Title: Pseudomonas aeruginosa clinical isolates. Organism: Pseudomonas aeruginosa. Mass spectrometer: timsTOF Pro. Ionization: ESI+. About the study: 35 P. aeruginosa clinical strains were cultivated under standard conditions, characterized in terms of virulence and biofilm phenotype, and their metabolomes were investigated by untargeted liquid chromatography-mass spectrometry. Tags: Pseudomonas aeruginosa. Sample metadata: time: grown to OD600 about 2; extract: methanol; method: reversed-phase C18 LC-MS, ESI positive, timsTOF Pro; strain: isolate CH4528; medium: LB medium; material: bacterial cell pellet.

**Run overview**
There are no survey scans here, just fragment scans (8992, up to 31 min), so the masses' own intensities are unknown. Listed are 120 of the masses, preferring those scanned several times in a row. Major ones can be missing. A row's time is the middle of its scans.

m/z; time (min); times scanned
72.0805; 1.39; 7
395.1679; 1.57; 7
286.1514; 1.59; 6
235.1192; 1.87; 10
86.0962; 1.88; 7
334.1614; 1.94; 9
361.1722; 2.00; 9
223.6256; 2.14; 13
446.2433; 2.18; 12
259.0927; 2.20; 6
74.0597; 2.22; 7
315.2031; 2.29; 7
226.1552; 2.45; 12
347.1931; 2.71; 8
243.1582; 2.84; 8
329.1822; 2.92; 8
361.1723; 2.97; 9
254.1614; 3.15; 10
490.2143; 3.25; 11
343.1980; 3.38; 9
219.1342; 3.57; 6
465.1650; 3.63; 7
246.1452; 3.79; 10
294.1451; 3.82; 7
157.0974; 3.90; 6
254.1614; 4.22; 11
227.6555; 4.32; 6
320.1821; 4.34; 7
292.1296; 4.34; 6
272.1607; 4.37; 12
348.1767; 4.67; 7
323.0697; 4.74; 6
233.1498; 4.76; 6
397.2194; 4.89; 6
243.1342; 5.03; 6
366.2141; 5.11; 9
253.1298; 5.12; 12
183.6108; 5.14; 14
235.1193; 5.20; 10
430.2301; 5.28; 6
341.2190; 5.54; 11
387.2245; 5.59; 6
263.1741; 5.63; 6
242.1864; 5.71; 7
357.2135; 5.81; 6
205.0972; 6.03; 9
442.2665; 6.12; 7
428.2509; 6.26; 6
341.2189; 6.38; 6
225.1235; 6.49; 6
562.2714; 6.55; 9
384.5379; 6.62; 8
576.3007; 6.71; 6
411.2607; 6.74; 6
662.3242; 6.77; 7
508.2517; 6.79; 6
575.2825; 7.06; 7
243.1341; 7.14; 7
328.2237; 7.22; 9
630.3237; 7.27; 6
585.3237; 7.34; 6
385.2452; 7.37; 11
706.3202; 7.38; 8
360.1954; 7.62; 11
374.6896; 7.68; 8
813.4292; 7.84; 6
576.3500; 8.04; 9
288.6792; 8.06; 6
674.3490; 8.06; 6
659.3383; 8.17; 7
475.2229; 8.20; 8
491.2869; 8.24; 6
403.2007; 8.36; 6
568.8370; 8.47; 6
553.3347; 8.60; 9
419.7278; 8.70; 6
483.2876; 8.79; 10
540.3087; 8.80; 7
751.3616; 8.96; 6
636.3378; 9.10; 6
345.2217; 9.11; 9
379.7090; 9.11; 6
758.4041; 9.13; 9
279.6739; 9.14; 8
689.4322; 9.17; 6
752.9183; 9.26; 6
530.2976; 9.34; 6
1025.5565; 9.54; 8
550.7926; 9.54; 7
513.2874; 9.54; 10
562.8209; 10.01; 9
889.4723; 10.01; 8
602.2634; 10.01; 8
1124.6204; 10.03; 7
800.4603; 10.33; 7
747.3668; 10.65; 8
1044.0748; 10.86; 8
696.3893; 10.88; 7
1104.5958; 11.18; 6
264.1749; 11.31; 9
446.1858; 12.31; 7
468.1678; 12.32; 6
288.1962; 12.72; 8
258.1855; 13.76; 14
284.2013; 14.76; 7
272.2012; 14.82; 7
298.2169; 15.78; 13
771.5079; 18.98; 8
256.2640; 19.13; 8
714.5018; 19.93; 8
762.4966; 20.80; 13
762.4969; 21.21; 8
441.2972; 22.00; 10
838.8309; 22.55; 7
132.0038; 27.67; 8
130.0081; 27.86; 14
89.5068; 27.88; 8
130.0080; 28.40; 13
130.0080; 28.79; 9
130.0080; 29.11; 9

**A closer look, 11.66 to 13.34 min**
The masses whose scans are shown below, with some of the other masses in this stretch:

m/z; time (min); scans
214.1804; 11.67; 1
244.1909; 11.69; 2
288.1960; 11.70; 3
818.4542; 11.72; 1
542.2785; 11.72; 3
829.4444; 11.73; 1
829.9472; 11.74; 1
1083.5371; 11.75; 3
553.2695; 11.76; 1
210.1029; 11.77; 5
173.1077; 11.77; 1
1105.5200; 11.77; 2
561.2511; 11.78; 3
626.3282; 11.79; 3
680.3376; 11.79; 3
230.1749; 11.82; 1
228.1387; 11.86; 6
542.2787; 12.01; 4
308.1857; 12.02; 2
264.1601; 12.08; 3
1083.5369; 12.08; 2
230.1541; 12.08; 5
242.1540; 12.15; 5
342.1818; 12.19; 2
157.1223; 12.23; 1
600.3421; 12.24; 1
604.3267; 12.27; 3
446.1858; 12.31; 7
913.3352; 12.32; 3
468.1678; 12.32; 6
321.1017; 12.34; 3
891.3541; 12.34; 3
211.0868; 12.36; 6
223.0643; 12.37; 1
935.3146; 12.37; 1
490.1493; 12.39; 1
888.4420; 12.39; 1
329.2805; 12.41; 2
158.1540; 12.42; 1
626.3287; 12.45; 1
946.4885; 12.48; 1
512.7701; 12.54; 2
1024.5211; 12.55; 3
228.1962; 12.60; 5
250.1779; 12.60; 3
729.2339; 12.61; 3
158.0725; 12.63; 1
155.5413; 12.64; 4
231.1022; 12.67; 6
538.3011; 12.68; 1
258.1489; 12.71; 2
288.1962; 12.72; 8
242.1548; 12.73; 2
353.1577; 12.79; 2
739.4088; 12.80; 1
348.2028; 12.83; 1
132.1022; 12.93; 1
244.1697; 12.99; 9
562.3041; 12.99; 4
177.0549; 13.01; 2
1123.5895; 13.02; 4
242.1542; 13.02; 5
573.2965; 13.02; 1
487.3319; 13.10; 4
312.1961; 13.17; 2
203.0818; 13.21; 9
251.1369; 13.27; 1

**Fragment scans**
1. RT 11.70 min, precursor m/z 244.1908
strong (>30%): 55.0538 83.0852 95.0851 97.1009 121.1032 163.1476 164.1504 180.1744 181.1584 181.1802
Likely formula C13H25NO3 ([M+H]+, ion C13H26NO3+). Estimated probability 0.95.
Ranked candidates for C13H25NO3 [M+H]+: 13-amino-13-oxotridecanoic acid, NC(=O)CCCCCCCCCCCC(=O)O (in silico), p=0.19; none of these, p=0.81
Peak assignments: 55.0538: C4H7+; 83.0852: C6H11+; 95.0851: C7H11+; 97.1009: C7H13+; 163.1476: C12H19+; 180.1744: C12H22N+; 181.1584: C12H21O+

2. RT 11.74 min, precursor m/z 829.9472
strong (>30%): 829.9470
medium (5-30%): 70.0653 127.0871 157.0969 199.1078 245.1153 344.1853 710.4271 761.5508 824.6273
Fragments with one fitting formula: 127.0871 C6H11N2O+, 70.0653 C4H8N+.

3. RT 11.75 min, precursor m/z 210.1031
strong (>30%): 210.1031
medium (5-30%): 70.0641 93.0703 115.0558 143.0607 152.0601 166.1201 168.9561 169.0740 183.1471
Ion formula C13H12N3+; adduct and structure open. A better scan would help confirm this.

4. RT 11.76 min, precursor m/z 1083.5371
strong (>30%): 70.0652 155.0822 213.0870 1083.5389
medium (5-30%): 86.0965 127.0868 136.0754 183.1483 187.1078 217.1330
Fragments with one fitting formula: 155.0822 C7H11N2O2+, 127.0868 C6H11N2O+, 86.0965 C5H12N+, 70.0652 C4H8N+.

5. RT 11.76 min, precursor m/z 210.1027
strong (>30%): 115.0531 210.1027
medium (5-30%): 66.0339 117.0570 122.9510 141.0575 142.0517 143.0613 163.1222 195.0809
Best ion formula, uncertain: C13H12N3+.

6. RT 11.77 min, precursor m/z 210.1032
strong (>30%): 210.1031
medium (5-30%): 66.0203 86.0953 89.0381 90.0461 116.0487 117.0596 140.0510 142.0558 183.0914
Ion formula C13H12N3+; adduct and structure open. A better scan would help confirm this.

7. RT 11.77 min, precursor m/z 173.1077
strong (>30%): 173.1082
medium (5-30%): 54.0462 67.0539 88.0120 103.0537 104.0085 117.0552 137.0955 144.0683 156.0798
Best ion formula, uncertain: C11H13N2+.

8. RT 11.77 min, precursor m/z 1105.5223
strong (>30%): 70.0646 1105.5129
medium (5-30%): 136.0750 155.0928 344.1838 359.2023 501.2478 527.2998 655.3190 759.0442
Fragments with one fitting formula: 155.0928 C6H11N4O+, 70.0646 C4H8N+.

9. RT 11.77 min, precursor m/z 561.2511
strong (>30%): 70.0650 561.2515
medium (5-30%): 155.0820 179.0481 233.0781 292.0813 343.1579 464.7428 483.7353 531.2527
Fragments with one fitting formula: 155.0820 C7H11N2O2+, 70.0650 C4H8N+.

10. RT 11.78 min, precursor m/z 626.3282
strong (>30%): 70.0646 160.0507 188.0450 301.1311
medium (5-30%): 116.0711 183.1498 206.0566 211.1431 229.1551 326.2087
Best ion formula, uncertain: C31H44N7O7+. A better scan would help confirm this. Estimated probability 0.73.
Peak assignments: 70.0646: C4H8N+; 116.0711: C5H10NO2+; 160.0507: C8H6N3O+; 183.1498: C10H19N2O+; 188.0450: C9H6N3O2+; 206.0566: C9H8N3O3+; 211.1431: C9H17N5O+•; 229.1551: C11H21N2O3+

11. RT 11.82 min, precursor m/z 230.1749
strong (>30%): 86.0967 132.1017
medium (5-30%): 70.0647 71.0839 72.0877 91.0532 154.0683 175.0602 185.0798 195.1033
Likely formula C12H23NO3 ([M+H]+, ion C12H24NO3+). Estimated probability 0.96.
Peak assignments: 70.0647: C4H8N+; 86.0967: C5H12N+; 132.1017: C6H14NO2+

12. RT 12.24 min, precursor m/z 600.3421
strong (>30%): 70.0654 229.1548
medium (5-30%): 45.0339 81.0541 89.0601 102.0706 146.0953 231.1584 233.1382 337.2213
Fragments with one fitting formula: 89.0601 C4H9O2+, 70.0654 C4H8N+, 45.0339 C2H5O+.

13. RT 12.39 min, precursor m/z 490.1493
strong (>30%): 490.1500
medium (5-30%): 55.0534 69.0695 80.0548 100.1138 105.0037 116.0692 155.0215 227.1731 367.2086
Fragments with one fitting formula: 69.0695 C5H9+.

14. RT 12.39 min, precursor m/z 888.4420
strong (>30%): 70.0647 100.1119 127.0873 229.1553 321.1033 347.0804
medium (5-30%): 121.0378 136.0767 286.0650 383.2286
Fragments with one fitting formula: 127.0873 C6H11N2O+, 100.1119 C6H14N+, 70.0647 C4H8N+.

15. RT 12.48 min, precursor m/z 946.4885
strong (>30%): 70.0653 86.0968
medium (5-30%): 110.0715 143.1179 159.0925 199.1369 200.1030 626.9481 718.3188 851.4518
Likely formula C44H67N9O14 ([M+H]+, ion C44H68N9O14+). Estimated probability 0.75.
Ranked candidates for C44H67N9O14 [M+H]+: CC(C)CC(NC(=O)C(N)Cc1ccc(O)cc1)C(=O)NC(CCC(=O)O)C(=O)N1CCCC1C(=O)NCC(=O)N1CCCC1C(=O)NC(C(=O)NC(C(=O)NC(C)C(=O)O)C(C)O)C(C)C, p=0.43; none of these, p=0.57
Peak assignments: 70.0653: C4H8N+; 86.0968: C5H12N+; 110.0715: C5H8N3+; 143.1179: C7H15N2O+; 159.0925: C10H11N2+; 200.1030: C8H14N3O3+; 851.4518: C39H63N8O13+

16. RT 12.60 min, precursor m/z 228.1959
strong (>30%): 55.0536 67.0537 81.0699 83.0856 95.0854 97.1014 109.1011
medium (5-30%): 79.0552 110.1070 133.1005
Ion formula C13H26NO2+; adduct and structure open. Estimated probability 0.98.
Peak assignments: 55.0536: C4H7+; 67.0537: C5H7+; 79.0552: C6H7+; 81.0699: C6H9+; 83.0856: C6H11+; 95.0854: C7H11+; 97.1014: C7H13+; 109.1011: C8H13+; 133.1005: C10H13+

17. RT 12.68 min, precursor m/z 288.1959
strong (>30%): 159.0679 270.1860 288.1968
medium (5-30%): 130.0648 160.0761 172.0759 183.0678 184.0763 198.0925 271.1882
Ion formula C18H26NO2+; adduct and structure open. Estimated probability 1.00. Class: Quinolines and derivatives.
Peak assignments: 130.0648: C9H8N+; 159.0679: C10H9NO+•; 160.0761: C10H10NO+; 172.0759: C11H10NO+; 270.1860: C18H24NO+; 288.1968: C18H26NO2+ (precursor)

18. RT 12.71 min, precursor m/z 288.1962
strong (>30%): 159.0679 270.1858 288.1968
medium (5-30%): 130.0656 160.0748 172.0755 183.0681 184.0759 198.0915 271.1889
Ion formula C18H26NO2+; adduct and structure open. Estimated probability 1.00.
Peak assignments: 130.0656: C9H8N+; 159.0679: C10H9NO+•; 172.0755: C11H10NO+; 270.1858: C18H24NO+; 288.1968: C18H26NO2+ (precursor)

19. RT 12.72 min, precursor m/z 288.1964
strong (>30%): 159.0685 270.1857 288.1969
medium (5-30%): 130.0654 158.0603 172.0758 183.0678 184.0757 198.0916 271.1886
Ion formula C18H26NO2+; adduct and structure open. Estimated probability 1.00.
Peak assignments: 130.0654: C9H8N+; 158.0603: C10H8NO+; 159.0685: C10H9NO+•; 172.0758: C11H10NO+; 270.1857: C18H24NO+; 288.1969: C18H26NO2+ (precursor)

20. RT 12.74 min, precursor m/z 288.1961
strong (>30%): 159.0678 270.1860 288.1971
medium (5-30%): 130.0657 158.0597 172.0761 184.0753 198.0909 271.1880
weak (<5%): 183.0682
Ion formula C18H26NO2+; adduct and structure open. Estimated probability 1.00.
Peak assignments: 130.0657: C9H8N+; 158.0597: C10H8NO+; 159.0678: C10H9NO+•; 172.0761: C11H10NO+; 270.1860: C18H24NO+; 288.1971: C18H26NO2+ (precursor)

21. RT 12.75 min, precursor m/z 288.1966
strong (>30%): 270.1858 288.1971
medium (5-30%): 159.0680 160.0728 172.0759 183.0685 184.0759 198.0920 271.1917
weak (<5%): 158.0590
Ion formula C18H26NO2+; adduct and structure open. Estimated probability 1.00.
Peak assignments: 159.0680: C10H9NO+•; 172.0759: C11H10NO+; 270.1858: C18H24NO+; 288.1971: C18H26NO2+ (precursor)

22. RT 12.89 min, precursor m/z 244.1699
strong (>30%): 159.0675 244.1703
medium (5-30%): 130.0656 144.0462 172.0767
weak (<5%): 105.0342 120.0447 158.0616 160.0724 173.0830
[M+H]+ of C16H21NO: HHQ, CCCCCCCc1cc(=O)c2ccccc2[nH]1. Estimated probability 0.95.
Ranked candidates for C16H21NO [M+H]+: HHQ, CCCCCCCc1cc(=O)c2ccccc2[nH]1, p=0.95; none of these, p=0.05
Peak assignments: 105.0342: C7H5O+; 120.0447: C7H6NO+; 130.0656: C9H8N+; 159.0675: C10H9NO+•; 172.0767: C11H10NO+ (*CCc1cc(=O)c2ccccc2[nH]1); 244.1703: C16H22NO+ (precursor)

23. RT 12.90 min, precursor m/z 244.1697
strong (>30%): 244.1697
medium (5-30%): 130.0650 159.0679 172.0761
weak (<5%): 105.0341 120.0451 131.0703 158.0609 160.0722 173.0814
[M+H]+ of C16H21NO: HHQ, CCCCCCCc1cc(=O)c2ccccc2[nH]1. Estimated probability 0.95. Class: Quinolines and derivatives.
Ranked candidates for C16H21NO [M+H]+: HHQ, CCCCCCCc1cc(=O)c2ccccc2[nH]1, p=0.95; none of these, p=0.05
Peak assignments: 105.0341: C7H5O+; 120.0451: C7H6NO+; 130.0650: C9H8N+; 158.0609: C10H8NO+ (*Cc1cc(=O)c2ccccc2[nH]1); 159.0679: C10H9NO+•; 172.0761: C11H10NO+ (*CCc1cc(=O)c2ccccc2[nH]1); 244.1697: C16H22NO+ (precursor)

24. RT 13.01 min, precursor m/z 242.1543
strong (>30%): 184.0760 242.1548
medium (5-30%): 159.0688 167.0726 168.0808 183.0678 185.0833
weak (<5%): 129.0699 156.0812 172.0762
Formula only (level 4): ion C16H20NO+; adduct uncertain.
Peak assignments: 129.0699: C10H9+; 156.0812: C11H10N+; 159.0688: C10H9NO+•; 167.0726: C12H9N+•; 168.0808: C12H10N+; 172.0762: C11H10NO+; 184.0760: C12H10NO+; 185.0833: C12H11NO+•; 242.1548: C16H20NO+ (precursor)

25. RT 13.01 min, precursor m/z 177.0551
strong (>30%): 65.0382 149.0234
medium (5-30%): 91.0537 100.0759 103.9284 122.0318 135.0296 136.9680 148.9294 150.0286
Ion formula C10H9O3+; adduct and structure open. Estimated probability 0.90.
Peak assignments: 65.0382: C5H5+; 91.0537: C7H7+; 149.0234: C8H5O3+

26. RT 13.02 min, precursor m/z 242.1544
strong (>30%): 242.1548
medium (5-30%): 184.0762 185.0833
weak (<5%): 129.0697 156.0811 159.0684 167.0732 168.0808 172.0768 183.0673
Formula only (level 4): ion C16H20NO+; adduct uncertain.
Peak assignments: 129.0697: C10H9+; 156.0811: C11H10N+; 159.0684: C10H9NO+•; 168.0808: C12H10N+; 172.0768: C11H10NO+; 184.0762: C12H10NO+; 185.0833: C12H11NO+•; 242.1548: C16H20NO+ (precursor)

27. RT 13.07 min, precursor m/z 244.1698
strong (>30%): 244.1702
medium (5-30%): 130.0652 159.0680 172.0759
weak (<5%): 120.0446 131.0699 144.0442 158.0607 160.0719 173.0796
[M+H]+ of C16H21NO: HHQ, CCCCCCCc1cc(=O)c2ccccc2[nH]1. Estimated probability 0.96.
Ranked candidates for C16H21NO [M+H]+: HHQ, CCCCCCCc1cc(=O)c2ccccc2[nH]1, p=0.96; none of these, p=0.04
Peak assignments: 120.0446: C7H6NO+; 130.0652: C9H8N+; 144.0442: C9H6NO+ (*c1cc(=O)c2ccccc2[nH]1); 158.0607: C10H8NO+ (*Cc1cc(=O)c2ccccc2[nH]1); 159.0680: C10H9NO+•; 172.0759: C11H10NO+ (*CCc1cc(=O)c2ccccc2[nH]1); 244.1702: C16H22NO+ (precursor)

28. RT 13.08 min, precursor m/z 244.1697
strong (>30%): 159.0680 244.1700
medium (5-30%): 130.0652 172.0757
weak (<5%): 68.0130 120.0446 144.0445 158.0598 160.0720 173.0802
HHQ, C16H21NO, [M+H]+, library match (level 2). SMILES CCCCCCCc1cc(=O)c2ccccc2[nH]1.
Peak assignments: 68.0130: C3H2NO+; 120.0446: C7H6NO+; 130.0652: C9H8N+; 144.0445: C9H6NO+ (*c1cc(=O)c2ccccc2[nH]1); 158.0598: C10H8NO+ (*Cc1cc(=O)c2ccccc2[nH]1); 159.0680: C10H9NO+•; 172.0757: C11H10NO+ (*CCc1cc(=O)c2ccccc2[nH]1); 244.1700: C16H22NO+ (precursor)

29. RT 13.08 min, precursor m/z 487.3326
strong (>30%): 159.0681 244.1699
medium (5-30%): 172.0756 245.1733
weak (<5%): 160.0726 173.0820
Ion formula C32H43N2O2+; adduct and structure open. Estimated probability 0.99.
Peak assignments: 159.0681: C10H9NO+•; 172.0756: C11H10NO+; 244.1699: C16H22NO+

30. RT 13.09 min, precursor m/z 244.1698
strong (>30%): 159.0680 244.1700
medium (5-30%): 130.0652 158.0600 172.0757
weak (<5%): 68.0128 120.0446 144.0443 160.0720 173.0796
HHQ, C16H21NO, [M+H]+, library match (level 2). SMILES CCCCCCCc1cc(=O)c2ccccc2[nH]1.
Peak assignments: 68.0128: C3H2NO+; 120.0446: C7H6NO+; 130.0652: C9H8N+; 144.0443: C9H6NO+ (*c1cc(=O)c2ccccc2[nH]1); 158.0600: C10H8NO+ (*Cc1cc(=O)c2ccccc2[nH]1); 159.0680: C10H9NO+•; 172.0757: C11H10NO+ (*CCc1cc(=O)c2ccccc2[nH]1); 244.1700: C16H22NO+ (precursor)

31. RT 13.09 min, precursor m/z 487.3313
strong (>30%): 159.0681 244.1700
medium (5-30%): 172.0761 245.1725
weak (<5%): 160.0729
Ion formula C32H43N2O2+; adduct and structure open. Estimated probability 0.99.
Peak assignments: 159.0681: C10H9NO+•; 172.0761: C11H10NO+; 244.1700: C16H22NO+

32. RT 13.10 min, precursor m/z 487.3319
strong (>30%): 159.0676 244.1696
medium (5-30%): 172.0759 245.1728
Ion formula C32H43N2O2+; adduct and structure open. Estimated probability 0.99.
Peak assignments: 159.0676: C10H9NO+•; 172.0759: C11H10NO+; 244.1696: C16H22NO+

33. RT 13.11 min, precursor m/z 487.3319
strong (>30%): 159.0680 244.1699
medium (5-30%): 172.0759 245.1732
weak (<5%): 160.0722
Ion formula C32H43N2O2+; adduct and structure open. Estimated probability 0.99.
Peak assignments: 159.0680: C10H9NO+•; 172.0759: C11H10NO+; 244.1699: C16H22NO+

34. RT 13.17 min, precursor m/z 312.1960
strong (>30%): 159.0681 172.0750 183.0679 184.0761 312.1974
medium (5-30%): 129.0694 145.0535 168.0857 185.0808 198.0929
Fragments with one fitting formula: 129.0694 C10H9+.

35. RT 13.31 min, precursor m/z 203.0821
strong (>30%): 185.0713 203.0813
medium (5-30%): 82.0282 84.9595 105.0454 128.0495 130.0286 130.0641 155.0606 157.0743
Formula C11H10N2O2, ion [M+H]+. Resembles Vasicinone (O=c1c2ccccc2nc2n1CCC2O) but not peak for peak; possibly an isomer.
Peak assignments: 82.0282: C4H4NO+; 105.0454: C6H5N2+; 128.0495: C9H6N+; 155.0606: C10H7N2+; 185.0713: C11H9N2O+; 203.0813: C11H11N2O2+ (precursor)

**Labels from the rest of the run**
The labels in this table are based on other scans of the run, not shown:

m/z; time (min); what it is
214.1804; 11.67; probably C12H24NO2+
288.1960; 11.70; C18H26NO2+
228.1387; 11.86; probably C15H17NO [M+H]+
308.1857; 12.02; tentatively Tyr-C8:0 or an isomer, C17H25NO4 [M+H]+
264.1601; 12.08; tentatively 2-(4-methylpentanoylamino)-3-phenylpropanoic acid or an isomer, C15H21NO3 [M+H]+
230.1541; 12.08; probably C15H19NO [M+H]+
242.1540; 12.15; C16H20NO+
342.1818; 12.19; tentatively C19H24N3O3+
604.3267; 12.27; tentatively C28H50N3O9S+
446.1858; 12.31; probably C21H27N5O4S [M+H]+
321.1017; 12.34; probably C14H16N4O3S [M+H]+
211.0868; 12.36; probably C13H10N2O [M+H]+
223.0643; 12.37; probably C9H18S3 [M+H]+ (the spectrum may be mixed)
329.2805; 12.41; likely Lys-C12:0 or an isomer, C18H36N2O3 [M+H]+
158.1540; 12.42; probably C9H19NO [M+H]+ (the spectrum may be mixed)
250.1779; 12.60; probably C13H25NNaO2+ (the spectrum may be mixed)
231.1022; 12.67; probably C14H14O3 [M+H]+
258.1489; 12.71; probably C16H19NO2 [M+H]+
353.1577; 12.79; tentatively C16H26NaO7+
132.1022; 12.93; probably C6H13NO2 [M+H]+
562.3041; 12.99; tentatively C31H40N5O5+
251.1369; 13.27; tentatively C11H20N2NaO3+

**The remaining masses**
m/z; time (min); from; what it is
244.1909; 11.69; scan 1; probably C13H25NO3 [M+H]+
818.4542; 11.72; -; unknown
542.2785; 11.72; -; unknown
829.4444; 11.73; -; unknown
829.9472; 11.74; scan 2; unknown
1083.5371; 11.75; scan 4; unknown
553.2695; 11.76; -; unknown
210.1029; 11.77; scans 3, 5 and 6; probably C13H12N3+
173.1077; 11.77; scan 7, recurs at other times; tentatively C11H13N2+ (perhaps background, or a peak's tail)
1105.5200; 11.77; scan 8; unknown
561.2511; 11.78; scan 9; unknown
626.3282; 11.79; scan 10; tentatively C31H44N7O7+
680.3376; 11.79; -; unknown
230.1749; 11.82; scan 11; probably C12H23NO3 [M+H]+
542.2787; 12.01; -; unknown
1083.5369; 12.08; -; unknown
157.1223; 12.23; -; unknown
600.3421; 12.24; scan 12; unknown
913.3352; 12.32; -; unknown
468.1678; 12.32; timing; probably [M+Na]+ of the molecule that gives 446.1858 (C21H27N5O4S)
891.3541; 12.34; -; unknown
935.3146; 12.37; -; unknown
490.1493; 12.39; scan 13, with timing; probably [M+2Na-H]+ of the molecule that gives 446.1858 (C21H27N5O4S)
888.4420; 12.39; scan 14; unknown
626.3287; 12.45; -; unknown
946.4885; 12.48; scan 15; probably C44H67N9O14 [M+H]+
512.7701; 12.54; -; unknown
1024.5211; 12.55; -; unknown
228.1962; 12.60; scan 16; C13H26NO2+
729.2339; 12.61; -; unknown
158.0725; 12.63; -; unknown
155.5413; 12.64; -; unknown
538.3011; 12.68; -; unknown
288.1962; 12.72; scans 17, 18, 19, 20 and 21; C18H26NO2+
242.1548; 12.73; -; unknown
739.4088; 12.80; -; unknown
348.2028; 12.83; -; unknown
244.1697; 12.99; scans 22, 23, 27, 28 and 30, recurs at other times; HHQ, C16H21NO [M+H]+ (perhaps background, or a peak's tail)
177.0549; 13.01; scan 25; C10H9O3+
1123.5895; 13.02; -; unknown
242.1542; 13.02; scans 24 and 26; C16H20NO+
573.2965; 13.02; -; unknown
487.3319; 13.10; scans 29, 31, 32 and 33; C32H43N2O2+
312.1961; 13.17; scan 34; unknown
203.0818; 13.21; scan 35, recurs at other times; tentatively Vasicinone or an isomer, C11H10N2O2 [M+H]+ (perhaps background, or a peak's tail)

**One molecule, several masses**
- At 12.31 min, 3 masses probably come from one molecule, C21H27N5O4S: 446.1858 [M+H]+, 468.1678 [M+Na]+ and 490.1493 [M+2Na-H]+.